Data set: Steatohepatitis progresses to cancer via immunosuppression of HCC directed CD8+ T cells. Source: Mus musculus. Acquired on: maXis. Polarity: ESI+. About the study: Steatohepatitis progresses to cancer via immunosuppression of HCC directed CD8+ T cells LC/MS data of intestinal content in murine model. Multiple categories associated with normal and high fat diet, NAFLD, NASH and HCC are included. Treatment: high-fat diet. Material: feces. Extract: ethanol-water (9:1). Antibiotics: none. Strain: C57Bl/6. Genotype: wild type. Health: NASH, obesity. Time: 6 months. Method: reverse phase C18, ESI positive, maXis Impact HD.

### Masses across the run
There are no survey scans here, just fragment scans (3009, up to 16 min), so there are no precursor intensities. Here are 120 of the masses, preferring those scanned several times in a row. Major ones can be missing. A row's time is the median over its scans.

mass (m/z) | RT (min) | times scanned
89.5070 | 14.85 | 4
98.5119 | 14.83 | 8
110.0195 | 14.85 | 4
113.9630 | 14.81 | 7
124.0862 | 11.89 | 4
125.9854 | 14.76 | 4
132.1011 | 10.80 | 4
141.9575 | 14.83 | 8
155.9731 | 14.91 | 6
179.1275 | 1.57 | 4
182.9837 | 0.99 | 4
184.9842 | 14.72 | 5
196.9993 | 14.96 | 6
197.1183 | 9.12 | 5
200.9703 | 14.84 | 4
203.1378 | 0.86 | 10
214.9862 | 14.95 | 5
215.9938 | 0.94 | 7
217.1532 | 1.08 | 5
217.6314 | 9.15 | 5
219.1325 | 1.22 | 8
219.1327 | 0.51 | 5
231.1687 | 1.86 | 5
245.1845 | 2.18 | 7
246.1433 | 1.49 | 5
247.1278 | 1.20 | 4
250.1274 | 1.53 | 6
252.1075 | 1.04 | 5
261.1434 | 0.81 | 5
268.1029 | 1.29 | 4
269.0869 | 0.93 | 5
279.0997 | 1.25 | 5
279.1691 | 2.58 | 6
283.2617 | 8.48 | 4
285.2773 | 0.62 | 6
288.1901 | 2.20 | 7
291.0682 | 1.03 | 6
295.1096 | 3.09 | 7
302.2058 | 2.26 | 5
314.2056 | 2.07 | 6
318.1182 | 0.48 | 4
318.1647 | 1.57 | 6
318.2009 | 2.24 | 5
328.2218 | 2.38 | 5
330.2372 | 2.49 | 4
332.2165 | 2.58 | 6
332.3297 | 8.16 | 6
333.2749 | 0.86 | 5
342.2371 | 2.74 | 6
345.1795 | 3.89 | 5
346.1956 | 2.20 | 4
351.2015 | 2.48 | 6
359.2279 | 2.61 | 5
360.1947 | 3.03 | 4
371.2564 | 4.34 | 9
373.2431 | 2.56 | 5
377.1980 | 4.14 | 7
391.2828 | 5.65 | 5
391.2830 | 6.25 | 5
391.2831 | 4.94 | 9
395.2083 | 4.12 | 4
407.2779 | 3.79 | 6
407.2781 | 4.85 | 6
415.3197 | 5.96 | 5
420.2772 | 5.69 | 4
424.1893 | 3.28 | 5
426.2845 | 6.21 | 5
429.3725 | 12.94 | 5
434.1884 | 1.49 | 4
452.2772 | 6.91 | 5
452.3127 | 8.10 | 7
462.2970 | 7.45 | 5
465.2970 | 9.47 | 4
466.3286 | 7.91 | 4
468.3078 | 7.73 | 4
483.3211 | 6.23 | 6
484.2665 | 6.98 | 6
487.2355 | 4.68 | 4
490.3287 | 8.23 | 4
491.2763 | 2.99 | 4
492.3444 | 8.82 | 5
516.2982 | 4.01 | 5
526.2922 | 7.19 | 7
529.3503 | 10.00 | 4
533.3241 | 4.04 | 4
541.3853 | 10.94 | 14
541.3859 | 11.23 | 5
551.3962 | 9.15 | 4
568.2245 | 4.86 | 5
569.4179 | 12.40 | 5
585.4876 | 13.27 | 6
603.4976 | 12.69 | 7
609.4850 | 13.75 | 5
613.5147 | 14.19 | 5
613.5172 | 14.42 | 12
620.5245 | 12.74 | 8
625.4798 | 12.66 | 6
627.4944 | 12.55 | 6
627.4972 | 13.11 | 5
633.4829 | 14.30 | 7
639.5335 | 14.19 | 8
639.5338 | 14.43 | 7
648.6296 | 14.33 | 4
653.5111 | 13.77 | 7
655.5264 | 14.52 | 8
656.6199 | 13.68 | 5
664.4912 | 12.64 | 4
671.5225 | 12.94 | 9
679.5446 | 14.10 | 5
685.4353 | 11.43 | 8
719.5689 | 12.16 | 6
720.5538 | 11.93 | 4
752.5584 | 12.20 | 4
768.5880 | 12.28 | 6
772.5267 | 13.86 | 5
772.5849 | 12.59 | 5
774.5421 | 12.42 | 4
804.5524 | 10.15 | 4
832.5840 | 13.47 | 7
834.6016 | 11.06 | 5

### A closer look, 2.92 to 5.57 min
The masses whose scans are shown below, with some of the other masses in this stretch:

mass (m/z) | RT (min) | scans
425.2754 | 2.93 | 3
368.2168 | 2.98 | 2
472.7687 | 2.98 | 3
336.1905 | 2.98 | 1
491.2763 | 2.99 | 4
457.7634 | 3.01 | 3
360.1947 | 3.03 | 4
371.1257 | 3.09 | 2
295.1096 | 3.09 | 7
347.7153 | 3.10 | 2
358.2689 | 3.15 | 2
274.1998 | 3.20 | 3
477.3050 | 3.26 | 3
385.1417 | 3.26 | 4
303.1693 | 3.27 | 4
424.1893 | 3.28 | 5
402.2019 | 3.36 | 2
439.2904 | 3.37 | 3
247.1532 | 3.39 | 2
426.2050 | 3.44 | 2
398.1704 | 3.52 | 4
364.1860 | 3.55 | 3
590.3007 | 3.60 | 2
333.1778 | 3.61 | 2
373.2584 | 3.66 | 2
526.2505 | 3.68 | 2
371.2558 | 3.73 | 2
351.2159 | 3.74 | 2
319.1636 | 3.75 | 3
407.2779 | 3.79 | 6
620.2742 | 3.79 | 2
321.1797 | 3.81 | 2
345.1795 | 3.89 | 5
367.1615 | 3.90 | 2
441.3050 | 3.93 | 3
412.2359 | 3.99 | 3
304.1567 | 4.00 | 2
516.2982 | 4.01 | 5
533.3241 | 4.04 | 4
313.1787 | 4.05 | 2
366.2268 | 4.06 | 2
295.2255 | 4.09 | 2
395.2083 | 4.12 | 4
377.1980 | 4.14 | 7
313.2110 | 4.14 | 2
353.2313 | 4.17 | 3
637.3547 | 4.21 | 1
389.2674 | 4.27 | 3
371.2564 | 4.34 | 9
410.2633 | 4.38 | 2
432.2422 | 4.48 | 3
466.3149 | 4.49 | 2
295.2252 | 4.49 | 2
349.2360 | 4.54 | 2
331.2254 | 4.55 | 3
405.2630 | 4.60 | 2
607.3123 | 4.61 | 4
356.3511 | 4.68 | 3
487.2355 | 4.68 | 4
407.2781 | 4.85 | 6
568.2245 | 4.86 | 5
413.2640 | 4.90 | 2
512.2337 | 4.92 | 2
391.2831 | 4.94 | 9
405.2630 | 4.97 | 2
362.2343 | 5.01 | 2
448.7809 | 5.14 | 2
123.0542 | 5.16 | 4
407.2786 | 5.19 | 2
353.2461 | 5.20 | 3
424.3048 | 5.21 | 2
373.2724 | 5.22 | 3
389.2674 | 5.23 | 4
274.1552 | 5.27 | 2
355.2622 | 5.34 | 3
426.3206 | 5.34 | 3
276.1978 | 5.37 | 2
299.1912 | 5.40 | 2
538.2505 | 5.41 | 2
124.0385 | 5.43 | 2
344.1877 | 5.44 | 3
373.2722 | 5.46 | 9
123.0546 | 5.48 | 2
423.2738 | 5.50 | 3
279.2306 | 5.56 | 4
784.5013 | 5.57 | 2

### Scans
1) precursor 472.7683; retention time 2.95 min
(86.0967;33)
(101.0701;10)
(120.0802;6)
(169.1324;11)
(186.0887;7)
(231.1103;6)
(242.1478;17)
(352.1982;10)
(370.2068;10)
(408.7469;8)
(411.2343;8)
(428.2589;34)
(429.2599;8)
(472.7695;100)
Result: Small ions: 120.0802 C8H10N+, 101.0701 C4H9N2O+, 86.0967 C5H12N+. Often a marker: 120.0802 (phenylalanine immonium), 86.0967 (leucine or isoleucine immonium); isomers are possible.

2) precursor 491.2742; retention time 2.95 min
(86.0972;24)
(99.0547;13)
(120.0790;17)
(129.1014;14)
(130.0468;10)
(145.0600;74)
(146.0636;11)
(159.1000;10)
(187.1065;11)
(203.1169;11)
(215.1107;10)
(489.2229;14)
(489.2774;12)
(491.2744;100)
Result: Small ions: 99.0547 C4H7N2O+.

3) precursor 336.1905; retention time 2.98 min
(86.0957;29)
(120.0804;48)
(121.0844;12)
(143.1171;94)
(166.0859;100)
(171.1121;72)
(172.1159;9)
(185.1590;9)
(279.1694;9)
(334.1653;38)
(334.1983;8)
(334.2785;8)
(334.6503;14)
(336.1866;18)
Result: Likely formula C17H25N3O4 ([M+H]+, ion C17H26N3O4+).
Candidates for C17H25N3O4 [M+H]+, with the chance of each: Gly-Leu-Phe, CC(C)CC(NC(=O)CN)C(=O)NC(Cc1ccccc1)C(=O)O: 30% | Gly-Ile-Phe, CCC(C)C(NC(=O)CN)C(=O)NC(Cc1ccccc1)C(=O)O: 7% | none of these: 63%
Fragment ions: 86.0957 C5H12N+ | 120.0804 C8H10N+ | 143.1171 C7H15N2O+ loss of C10H11NO3 | 166.0859 C9H12NO2+ loss of C8H14N2O2 | 171.1121 C8H15N2O2+ loss of C9H11NO2 | 279.1694 C15H23N2O3+ loss of C2H3NO | 336.1866 C17H26N3O4+ precursor

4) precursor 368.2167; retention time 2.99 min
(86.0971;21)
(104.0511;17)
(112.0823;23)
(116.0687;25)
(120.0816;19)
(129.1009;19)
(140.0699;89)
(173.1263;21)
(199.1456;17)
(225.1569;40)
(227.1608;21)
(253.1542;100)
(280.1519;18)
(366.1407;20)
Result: Ion formula probably C18H30N3O5+.
Candidates, with the chance of each: [propylamino-3-hydroxy-butan-1,4-dionyl]-isoleucyl-proline, CCCNC(=O)C(O)CC(=O)NC(C(=O)N1CCCC1C(=O)O)C(C)CC as [M+H-H2O]+: 6% | CC(=O)N1CCCC1C(=O)NC(CC(C)C)C(=O)N1CCCC1C(=O)O as [M+H]+ (in silico): 4% | CCC(C)C(NC(=O)C1CCCN1C(C)=O)C(=O)N1CCCC1C(=O)O as [M+H]+ (in silico): 3% | none of these: 87%
Fragment ions: 86.0971 C5H12N+ | 129.1009 C6H13N2O+ | 140.0699 C7H10NO2+ | 173.1263 C8H17N2O2+ loss of C10H13NO3 | 225.1569 C12H21N2O2+ loss of C6H9NO3 | 253.1542 C13H21N2O3+ loss of C5H9NO2 | 280.1519 C15H22NO4+ loss of C3H8N2O

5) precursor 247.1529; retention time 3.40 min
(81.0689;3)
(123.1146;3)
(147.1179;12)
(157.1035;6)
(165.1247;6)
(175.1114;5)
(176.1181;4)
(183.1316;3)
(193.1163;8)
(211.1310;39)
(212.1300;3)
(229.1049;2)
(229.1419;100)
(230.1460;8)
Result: Composition C12H23O5+; not identified further. Another ion of the same compound would help confirm this.
Fragment ions: 175.1114 C12H15O+ | 211.1310 C12H19O3+ loss of 2 H2O | 229.1419 C12H21O4+ loss of H2O

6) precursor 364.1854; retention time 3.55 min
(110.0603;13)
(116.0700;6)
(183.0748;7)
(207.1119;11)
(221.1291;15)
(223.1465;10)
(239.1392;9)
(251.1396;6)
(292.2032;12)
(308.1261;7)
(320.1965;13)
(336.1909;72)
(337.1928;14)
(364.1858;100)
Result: Composition C18H26N3O5+; not identified further.
Fragment ions: 110.0603 C6H8NO+ | 116.0700 C5H10NO2+ | 183.0748 C8H11N2O3+ loss of C10H15NO2 | 207.1119 C11H15N2O2+ loss of C7H11NO3 | 223.1465 C17H19+ loss of CH7N3O5 | 239.1392 C12H19N2O3+ loss of C6H7NO2 | 320.1965 C17H26N3O3+ loss of CO2 | 336.1909 C17H26N3O4+ loss of CO | 364.1858 C18H26N3O5+ precursor

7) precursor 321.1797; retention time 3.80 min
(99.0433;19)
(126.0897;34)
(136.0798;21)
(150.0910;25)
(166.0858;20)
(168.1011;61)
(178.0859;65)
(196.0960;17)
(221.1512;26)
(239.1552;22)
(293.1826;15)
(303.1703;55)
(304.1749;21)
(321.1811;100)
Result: Ion formula probably C17H25N2O4+.
Fragment ions: 99.0433 C5H7O2+ | 126.0897 C7H12NO+ loss of C10H13NO3 | 150.0910 C9H12NO+ loss of C8H13NO3 | 166.0858 C9H12NO2+ loss of C8H13NO2 | 168.1011 C9H14NO2+ loss of C8H11NO2 | 178.0859 C10H12NO2+ loss of C7H13NO2 | 196.0960 C10H14NO3+ loss of C7H11NO | 221.1512 C14H21O2+ loss of C3H4N2O2 | 293.1826 C16H25N2O3+ loss of CO | 303.1703 C17H23N2O3+ loss of H2O | 321.1811 C17H25N2O4+ precursor

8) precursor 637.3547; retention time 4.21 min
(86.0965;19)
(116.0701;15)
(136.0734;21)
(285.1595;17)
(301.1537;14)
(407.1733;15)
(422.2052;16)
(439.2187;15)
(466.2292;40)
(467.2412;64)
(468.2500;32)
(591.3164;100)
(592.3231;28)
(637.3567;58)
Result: Small ions: 116.0701 C5H10NO2+, 86.0965 C5H12N+. Often a marker: 86.0965 (leucine or isoleucine immonium); isomers are possible.

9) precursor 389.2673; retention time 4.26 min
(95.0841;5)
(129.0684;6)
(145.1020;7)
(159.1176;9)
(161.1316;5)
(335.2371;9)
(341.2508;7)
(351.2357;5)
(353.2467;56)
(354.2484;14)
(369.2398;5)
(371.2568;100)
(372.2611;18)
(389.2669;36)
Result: Composition C24H37O4+; not identified further. Likely class: Steroids and steroid derivatives.
Fragment ions: 95.0841 C7H11+ | 129.0684 C10H9+ | 161.1316 C12H17+ | 335.2371 C24H31O+ loss of 3 H2O | 353.2467 C24H33O2+ loss of 2 H2O | 371.2568 C24H35O3+ loss of H2O | 389.2669 C24H37O4+ precursor

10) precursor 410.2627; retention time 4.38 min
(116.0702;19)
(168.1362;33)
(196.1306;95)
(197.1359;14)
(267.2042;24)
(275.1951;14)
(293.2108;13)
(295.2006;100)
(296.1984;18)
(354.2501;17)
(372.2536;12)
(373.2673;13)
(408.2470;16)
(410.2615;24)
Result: Likely formula C21H35N3O5 ([M+H]+, ion C21H36N3O5+). Likely class: Carboxylic acids and derivatives.
Fragment ions: 116.0702 C5H10NO2+ | 168.1362 C10H18NO+ | 267.2042 C15H27N2O2+ loss of C6H9NO3 | 275.1951 C13H27N2O4+ loss of C8H9NO | 293.2108 C18H29O3+ loss of C3H7N3O2 | 295.2006 C16H27N2O3+ loss of C5H9NO2 | 296.1984 C20H26NO+ | 354.2501 C19H34N2O4+• | 410.2615 C21H36N3O5+ precursor

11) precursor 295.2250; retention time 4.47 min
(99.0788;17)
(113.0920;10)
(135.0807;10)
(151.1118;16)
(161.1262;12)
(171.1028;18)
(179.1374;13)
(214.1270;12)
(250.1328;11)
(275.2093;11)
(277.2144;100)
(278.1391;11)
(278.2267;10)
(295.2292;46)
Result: Composition C18H31O3+; not identified further.
Fragment ions: 99.0788 C6H11O+ loss of C12H20O2 | 135.0807 C9H11O+ loss of C9H20O2 | 151.1118 C10H15O+ loss of C8H16O2 | 277.2144 C18H29O2+ loss of H2O

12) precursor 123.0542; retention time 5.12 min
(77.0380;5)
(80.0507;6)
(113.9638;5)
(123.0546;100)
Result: Composition C6H7N2O+; not identified further. This scan alone may not settle the call.

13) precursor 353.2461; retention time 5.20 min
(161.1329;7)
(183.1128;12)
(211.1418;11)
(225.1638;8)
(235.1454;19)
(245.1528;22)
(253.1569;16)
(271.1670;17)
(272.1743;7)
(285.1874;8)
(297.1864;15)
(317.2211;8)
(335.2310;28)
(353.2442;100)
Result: Ion formula probably C24H33O2+.

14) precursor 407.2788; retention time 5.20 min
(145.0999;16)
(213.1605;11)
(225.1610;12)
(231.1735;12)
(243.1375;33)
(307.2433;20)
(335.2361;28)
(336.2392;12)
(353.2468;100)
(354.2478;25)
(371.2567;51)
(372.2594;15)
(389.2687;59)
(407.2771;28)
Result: Likely formula C24H38O5 ([M+H]+, ion C24H39O5+). This scan alone may not settle the call.
Candidates for C24H38O5 [M+H]+, with the chance of each: 3-alpha-7-beta-12-keto, CC(CCC(=O)O)C1CCC2C3C(O)CC4CC(O)CCC4(C)C3CC(=O)C12C: 6% | CC1CC(=O)C(C)(CCC(=O)O)C2CCC3(C)C(C(C)CCC(=O)O)CCC3C12: 4% | 3alpha,9alpha-Dihydroxy-11-oxo-5beta-cholan-24-oic Acid, CC(CCC(=O)O)C1CCC2C3CCC4CC(O)CCC4(C)C3(O)C(=O)CC12C: 3% | 7-Ketodeoxycholic acid, CC(CCC(=O)O)C1CCC2C3C(=O)CC4CC(O)CCC4(C)C3CC(O)C12C: 3% | none of these: 84%
Fragment ions: 145.0999 C11H13+ | 231.1735 C16H23O+ loss of C8H16O4 | 335.2361 C24H31O+ | 353.2468 C24H33O2+ loss of 3 H2O | 371.2567 C24H35O3+ loss of 2 H2O | 389.2687 C24H37O4+ loss of H2O | 407.2771 C24H39O5+ precursor

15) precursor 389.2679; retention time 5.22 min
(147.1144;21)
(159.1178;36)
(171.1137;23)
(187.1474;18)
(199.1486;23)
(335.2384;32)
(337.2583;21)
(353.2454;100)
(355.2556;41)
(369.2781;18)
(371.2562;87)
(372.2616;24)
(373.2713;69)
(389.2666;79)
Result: Comes out with scan 14, and together they fit one molecule, C24H38O5, as [M+H]+ there and [M+H-H2O]+ here. So this ion is probably C24H37O4+.

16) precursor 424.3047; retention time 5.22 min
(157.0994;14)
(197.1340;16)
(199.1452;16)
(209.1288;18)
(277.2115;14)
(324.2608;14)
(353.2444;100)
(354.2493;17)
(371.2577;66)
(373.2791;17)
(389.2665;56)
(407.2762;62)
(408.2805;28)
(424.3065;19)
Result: Comes out with scan 14, and together they fit one molecule, C24H38O5, as [M+H]+ there and [M+NH4]+ here. [M+NH4]+ of C24H38O5; probably 3-alpha-7-beta-12-keto, CC(CCC(=O)O)C1CCC2C3C(O)CC4CC(O)CCC4(C)C3CC(=O)C12C or a near isomer. Likely class: Steroids and steroid derivatives.
Candidates for C24H38O5 [M+NH4]+, with the chance of each: 3-alpha-7-beta-12-keto, CC(CCC(=O)O)C1CCC2C3C(O)CC4CC(O)CCC4(C)C3CC(=O)C12C: 46% | 3alpha,12beta-Dihydroxy-11-oxo-5beta-cholan-24-oic Acid, CC(CCC(=O)O)C1CCC2C3CCC4CC(O)CCC4(C)C3C(=O)C(O)C12C: 3% | none of these: 51%
Fragment ions: 157.0994 C12H13+ | 353.2444 C24H33O2+ | 371.2577 C24H35O3+ loss of 2 H2O + NH3 | 389.2665 C24H37O4+ loss of H2O + NH3 | 407.2762 C24H39O5+ loss of NH3 | 424.3065 C24H42NO5+ precursor

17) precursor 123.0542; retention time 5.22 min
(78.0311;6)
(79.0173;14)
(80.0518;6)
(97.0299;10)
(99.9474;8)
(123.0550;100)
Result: Tentatively Nicotinamide, NC(=O)c1cccnc1 or a related isomer (C6H6N2O, [M+H]+).

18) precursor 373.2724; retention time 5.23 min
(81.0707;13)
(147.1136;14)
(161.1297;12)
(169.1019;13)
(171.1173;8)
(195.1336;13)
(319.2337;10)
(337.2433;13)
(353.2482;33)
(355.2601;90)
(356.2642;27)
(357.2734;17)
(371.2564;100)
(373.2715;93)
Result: Composition C24H37O3+; not identified further.

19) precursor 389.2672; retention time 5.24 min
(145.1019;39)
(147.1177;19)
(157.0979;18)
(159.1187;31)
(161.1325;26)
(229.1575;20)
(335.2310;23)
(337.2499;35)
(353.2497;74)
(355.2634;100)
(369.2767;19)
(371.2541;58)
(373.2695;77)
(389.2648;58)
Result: Elutes with scan 16, and together they fit one molecule, C24H38O5, as [M+NH4]+ there and [M+H-H2O]+ here. So this ion is probably C24H37O4+.

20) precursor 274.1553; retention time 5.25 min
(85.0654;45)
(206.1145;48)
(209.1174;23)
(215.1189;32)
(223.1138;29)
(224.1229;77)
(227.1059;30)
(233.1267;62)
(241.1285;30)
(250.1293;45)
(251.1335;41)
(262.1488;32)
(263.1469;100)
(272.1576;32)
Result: Small ions: 85.0654 C5H9O+.

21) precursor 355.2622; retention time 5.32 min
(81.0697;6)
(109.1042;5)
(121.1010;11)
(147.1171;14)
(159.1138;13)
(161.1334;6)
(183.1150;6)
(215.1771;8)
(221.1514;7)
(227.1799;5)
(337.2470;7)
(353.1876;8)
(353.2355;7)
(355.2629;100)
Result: Composition C24H35O2+; not identified further. Possibly formed in the source.

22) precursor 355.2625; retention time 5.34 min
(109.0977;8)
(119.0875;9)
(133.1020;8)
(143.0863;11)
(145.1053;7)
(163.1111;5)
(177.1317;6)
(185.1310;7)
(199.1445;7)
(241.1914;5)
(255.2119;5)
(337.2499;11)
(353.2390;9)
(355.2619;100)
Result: Composition C24H35O2+; not identified further. Possibly formed in the source.

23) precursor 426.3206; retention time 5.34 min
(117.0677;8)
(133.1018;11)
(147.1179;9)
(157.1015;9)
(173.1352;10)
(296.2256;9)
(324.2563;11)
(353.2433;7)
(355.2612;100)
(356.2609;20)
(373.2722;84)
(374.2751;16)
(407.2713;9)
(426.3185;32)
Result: [M+NH4]+ of C24H40O5; probably cholic acid, CC(CCC(=O)O)C1CCC2C3C(O)CC4CC(O)CCC4(C)C3CC(O)C12C or a near isomer. Likely class: Steroids and steroid derivatives. This scan alone may not settle the call.
Candidates for C24H40O5 [M+NH4]+, with the chance of each: cholic acid, CC(CCC(=O)O)C1CCC2C3C(O)CC4CC(O)CCC4(C)C3CC(O)C12C: 23% | 1,3,12-Trihydroxycholan-24-oic acid, CC(CCC(=O)O)C1CCC2C3CCC4CC(O)CC(O)C4(C)C3CC(O)C12C: 9% | 1beta,3alpha,7alpha-Trihydroxy-5beta-cholan-24-oic Acid, CC(CCC(=O)O)C1CCC2C3C(O)CC4CC(O)CC(O)C4(C)C3CCC12C: 7% | avicholic acid, CC(CCC(=O)O)C1C(O)CC2C3C(O)CC4CC(O)CCC4(C)C3CCC21C: 4% | CC(CCC(=O)O)C1CCC2C3C(O)CC4CCC(O)CC4(C)C3CC(O)C12C: 3% | none of these: 54%
Fragment ions: 157.1015 C12H13+ | 355.2612 C24H35O2+ | 373.2722 C24H37O3+ loss of 2 H2O + NH3 | 426.3185 C24H44NO5+ precursor

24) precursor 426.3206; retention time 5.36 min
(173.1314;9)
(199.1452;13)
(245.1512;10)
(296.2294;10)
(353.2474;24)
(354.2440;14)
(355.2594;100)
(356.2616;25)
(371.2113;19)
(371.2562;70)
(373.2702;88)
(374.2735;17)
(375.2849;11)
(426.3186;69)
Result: [M+NH4]+ of C24H40O5; probably cholic acid, CC(CCC(=O)O)C1CCC2C3C(O)CC4CC(O)CCC4(C)C3CC(O)C12C or a near isomer.

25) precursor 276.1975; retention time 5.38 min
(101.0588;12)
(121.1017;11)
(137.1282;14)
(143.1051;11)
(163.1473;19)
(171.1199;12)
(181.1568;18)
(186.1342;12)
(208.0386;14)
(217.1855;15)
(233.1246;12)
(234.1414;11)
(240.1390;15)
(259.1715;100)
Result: Ion formula probably C14H30NO2S+. This scan alone may not settle the call.
Fragment ions: 101.0588 C5H9O2+ loss of C9H21NS | 121.1017 C9H13+ | 143.1051 C8H15O2+ loss of C6H15NS | 163.1473 C12H19+ | 171.1199 C10H19S+ loss of C4H11NO2 | 181.1568 C12H21O+ | 259.1715 C14H27O2S+ loss of NH3

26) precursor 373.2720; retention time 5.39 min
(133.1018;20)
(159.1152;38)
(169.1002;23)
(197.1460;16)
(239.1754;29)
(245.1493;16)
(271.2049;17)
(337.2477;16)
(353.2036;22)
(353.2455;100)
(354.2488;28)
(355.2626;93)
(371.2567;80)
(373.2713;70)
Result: Composition C24H37O3+; not identified further. Possibly formed in the source.

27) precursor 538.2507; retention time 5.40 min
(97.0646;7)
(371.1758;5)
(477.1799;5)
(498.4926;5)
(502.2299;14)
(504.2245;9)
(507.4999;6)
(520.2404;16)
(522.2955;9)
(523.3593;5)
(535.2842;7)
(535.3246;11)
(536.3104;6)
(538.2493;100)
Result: Neutral losses: H2O to 520.2404, 2 H2O to 502.2299.

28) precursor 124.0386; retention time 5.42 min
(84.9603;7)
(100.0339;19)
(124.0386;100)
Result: Ion formula probably C6H6NO2+. This scan alone may not settle the call.

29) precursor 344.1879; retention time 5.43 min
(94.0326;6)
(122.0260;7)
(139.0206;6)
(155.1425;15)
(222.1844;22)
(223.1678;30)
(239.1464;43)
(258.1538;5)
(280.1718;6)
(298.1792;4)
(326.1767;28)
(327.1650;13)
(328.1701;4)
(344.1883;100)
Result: Likely formula C17H29NO4S ([M+H]+, ion C17H30NO4S+).
Fragment ions: 94.0326 C2H8NOS+ | 122.0260 C3H8NO2S+ | 139.0206 C7H7OS+ | 155.1425 C10H19O+ loss of C7H11NO3S | 222.1844 C14H24NO+ loss of C3H6O3S | 223.1678 C14H23O2+ loss of C3H7NO2S | 239.1464 C14H23OS+ loss of C3H7NO3 | 280.1718 C16H26NOS+ loss of CH2O2 + H2O | 326.1767 C17H28NO3S+ loss of H2O | 344.1883 C17H30NO4S+ precursor

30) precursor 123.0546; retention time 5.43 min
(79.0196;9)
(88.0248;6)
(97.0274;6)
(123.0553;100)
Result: Ion formula probably C6H7N2O+. This scan alone may not settle the call.

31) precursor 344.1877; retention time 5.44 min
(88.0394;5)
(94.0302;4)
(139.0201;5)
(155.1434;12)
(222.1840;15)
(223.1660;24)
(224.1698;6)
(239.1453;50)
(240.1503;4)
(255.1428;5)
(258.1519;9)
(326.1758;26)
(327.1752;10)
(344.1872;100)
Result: Likely formula C17H29NO4S ([M+H]+, ion C17H30NO4S+).
Fragment ions: 88.0394 C3H6NO2+ | 139.0201 C7H7OS+ | 222.1840 C14H24NO+ loss of C3H6O3S | 239.1453 C14H23OS+ loss of C3H7NO3 | 258.1519 C13H24NO2S+ loss of C4H6O2 | 326.1758 C17H28NO3S+ loss of H2O | 344.1872 C17H30NO4S+ precursor

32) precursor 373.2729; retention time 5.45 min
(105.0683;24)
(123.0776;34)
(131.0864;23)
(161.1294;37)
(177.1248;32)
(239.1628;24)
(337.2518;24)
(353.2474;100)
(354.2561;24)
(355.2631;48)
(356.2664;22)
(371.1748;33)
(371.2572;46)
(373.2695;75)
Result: Composition C24H37O3+; not identified further.

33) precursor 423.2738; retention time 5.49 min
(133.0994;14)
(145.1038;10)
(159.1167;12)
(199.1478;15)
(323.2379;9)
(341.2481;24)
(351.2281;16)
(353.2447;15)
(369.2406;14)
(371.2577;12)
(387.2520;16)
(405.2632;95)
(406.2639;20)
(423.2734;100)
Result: Likely formula C24H38O6 ([M+H]+, ion C24H39O6+).
Fragment ions: 133.0994 C10H13+ | 159.1167 C12H15+ | 199.1478 C15H19+ | 341.2481 C23H33O2+ | 351.2281 C24H31O2+ | 369.2406 C24H33O3+ loss of 3 H2O | 387.2520 C24H35O4+ loss of 2 H2O | 405.2632 C24H37O5+ loss of H2O | 423.2734 C24H39O6+ precursor

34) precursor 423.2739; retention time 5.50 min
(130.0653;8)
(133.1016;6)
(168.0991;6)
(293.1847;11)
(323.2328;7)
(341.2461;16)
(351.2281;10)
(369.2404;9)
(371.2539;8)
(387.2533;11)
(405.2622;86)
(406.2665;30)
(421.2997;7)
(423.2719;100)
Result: Likely formula C24H38O6 ([M+H]+, ion C24H39O6+).
Fragment ions: 133.1016 C10H13+ | 341.2461 C23H33O2+ | 351.2281 C24H31O2+ | 369.2404 C24H33O3+ loss of 3 H2O | 387.2533 C24H35O4+ loss of 2 H2O | 405.2622 C24H37O5+ loss of H2O | 423.2719 C24H39O6+ precursor

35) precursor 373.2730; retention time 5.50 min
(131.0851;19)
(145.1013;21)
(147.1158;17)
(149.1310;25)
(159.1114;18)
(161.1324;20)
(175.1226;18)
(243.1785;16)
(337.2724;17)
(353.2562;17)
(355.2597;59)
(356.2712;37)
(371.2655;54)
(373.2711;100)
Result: Composition C24H37O3+; not identified further.

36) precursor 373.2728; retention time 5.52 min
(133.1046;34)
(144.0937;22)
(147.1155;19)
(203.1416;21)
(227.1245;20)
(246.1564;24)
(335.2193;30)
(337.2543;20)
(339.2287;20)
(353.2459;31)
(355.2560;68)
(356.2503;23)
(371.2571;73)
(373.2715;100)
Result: Composition C24H37O3+; not identified further. Some main peaks are unassigned, so the spectrum may be mixed.

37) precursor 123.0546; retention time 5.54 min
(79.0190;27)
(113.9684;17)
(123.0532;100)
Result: Ion formula probably C6H7N2O+. This scan alone may not settle the call.

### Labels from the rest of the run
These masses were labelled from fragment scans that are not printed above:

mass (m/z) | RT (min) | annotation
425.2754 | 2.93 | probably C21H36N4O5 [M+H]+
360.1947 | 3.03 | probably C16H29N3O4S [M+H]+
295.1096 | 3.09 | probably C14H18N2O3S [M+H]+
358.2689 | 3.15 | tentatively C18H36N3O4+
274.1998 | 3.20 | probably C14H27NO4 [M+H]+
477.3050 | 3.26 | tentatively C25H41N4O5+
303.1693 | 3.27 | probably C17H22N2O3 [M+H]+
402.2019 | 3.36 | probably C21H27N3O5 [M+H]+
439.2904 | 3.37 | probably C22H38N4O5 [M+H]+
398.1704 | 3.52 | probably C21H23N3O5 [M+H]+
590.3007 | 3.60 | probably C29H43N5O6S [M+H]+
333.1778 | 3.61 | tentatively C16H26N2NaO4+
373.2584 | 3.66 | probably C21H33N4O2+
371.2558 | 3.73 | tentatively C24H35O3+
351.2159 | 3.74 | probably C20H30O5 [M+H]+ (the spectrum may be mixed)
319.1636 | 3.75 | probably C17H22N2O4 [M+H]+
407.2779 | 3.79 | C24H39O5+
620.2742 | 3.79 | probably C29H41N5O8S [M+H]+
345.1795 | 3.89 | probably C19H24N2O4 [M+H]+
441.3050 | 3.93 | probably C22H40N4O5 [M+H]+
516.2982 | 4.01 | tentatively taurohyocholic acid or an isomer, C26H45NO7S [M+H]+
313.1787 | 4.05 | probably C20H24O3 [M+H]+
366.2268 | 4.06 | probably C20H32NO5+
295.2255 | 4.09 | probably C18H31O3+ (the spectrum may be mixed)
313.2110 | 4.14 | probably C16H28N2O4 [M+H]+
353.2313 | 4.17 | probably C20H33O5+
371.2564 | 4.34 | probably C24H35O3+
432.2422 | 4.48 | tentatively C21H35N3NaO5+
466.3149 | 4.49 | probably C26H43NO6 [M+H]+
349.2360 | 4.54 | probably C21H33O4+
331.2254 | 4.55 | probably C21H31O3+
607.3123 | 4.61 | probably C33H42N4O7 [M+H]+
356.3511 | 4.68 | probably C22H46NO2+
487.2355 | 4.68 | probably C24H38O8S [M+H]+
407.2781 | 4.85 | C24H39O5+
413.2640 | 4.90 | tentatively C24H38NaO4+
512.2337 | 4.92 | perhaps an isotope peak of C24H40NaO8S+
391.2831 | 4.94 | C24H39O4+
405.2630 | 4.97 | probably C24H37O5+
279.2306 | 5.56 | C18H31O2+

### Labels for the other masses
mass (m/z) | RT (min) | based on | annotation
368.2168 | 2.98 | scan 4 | tentatively C18H30N3O5+
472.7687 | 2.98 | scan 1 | not assigned
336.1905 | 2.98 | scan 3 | probably C17H25N3O4 [M+H]+
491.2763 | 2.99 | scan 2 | not assigned
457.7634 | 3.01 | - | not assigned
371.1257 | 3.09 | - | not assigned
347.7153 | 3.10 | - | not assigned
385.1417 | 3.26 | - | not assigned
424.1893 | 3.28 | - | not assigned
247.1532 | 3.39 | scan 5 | probably C12H23O5+
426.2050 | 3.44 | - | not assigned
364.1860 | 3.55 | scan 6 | C18H26N3O5+
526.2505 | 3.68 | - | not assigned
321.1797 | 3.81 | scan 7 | tentatively C17H25N2O4+
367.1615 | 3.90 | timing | probably [M+Na]+ of the molecule that gives 345.1795 (C19H24N2O4)
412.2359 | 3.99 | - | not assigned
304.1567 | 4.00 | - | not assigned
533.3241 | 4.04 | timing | probably [M+NH4]+ of the molecule that gives 516.2982 (tentatively taurohyocholic acid or an isomer)
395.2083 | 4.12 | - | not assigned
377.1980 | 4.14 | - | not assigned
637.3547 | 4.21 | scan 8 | not assigned
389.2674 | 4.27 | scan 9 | C24H37O4+
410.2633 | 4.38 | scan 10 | probably C21H35N3O5 [M+H]+
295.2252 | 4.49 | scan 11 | C18H31O3+
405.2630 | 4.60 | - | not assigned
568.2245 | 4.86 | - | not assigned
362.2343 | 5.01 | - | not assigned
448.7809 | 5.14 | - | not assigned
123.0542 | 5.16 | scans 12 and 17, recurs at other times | tentatively Nicotinamide or an isomer, C6H6N2O [M+H]+ (perhaps background, or a peak's tail)
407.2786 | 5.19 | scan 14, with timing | probably [M+H]+ of the molecule that gives 424.3048 (likely 3-alpha-7-beta-12-keto or an isomer)
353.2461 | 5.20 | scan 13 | tentatively C24H33O2+
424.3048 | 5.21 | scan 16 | likely 3-alpha-7-beta-12-keto or an isomer, C24H38O5 [M+NH4]+
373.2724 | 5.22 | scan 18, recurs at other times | probably C24H37O3+ (perhaps background, or a peak's tail)
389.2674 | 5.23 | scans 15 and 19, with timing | probably [M+H-H2O]+ of the molecule that gives 424.3048 (likely 3-alpha-7-beta-12-keto or an isomer)
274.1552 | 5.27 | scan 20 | not assigned
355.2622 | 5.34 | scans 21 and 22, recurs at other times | probably C24H35O2+ (perhaps background, or a peak's tail)
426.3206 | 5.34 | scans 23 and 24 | likely cholic acid or an isomer, C24H40O5 [M+NH4]+
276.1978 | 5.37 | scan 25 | tentatively C14H30NO2S+
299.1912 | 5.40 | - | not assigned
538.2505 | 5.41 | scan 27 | not assigned
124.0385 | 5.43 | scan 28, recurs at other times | tentatively C6H6NO2+ (perhaps background, or a peak's tail)
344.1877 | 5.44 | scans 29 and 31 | probably C17H29NO4S [M+H]+
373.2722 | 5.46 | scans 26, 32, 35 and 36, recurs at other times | probably C24H37O3+ (perhaps background, or a peak's tail)
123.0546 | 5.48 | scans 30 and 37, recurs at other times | tentatively C6H7N2O+ (perhaps background, or a peak's tail)
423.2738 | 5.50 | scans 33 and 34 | probably C24H38O6 [M+H]+
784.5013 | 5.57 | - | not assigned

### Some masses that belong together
- At 3.89 min, 2 masses probably come from one molecule, C19H24N2O4: 345.1795 [M+H]+ and 367.1615 [M+Na]+.
- At 4.01 min, 2 masses probably come from one molecule, tentatively taurohyocholic acid or an isomer (C26H45NO7S): 516.2982 [M+H]+ and 533.3241 [M+NH4]+.
- At 5.21 min, 3 masses probably come from one molecule, likely 3-alpha-7-beta-12-keto or an isomer (C24H38O5): 424.3048 [M+NH4]+, 407.2786 [M+H]+ and 389.2674 [M+H-H2O]+.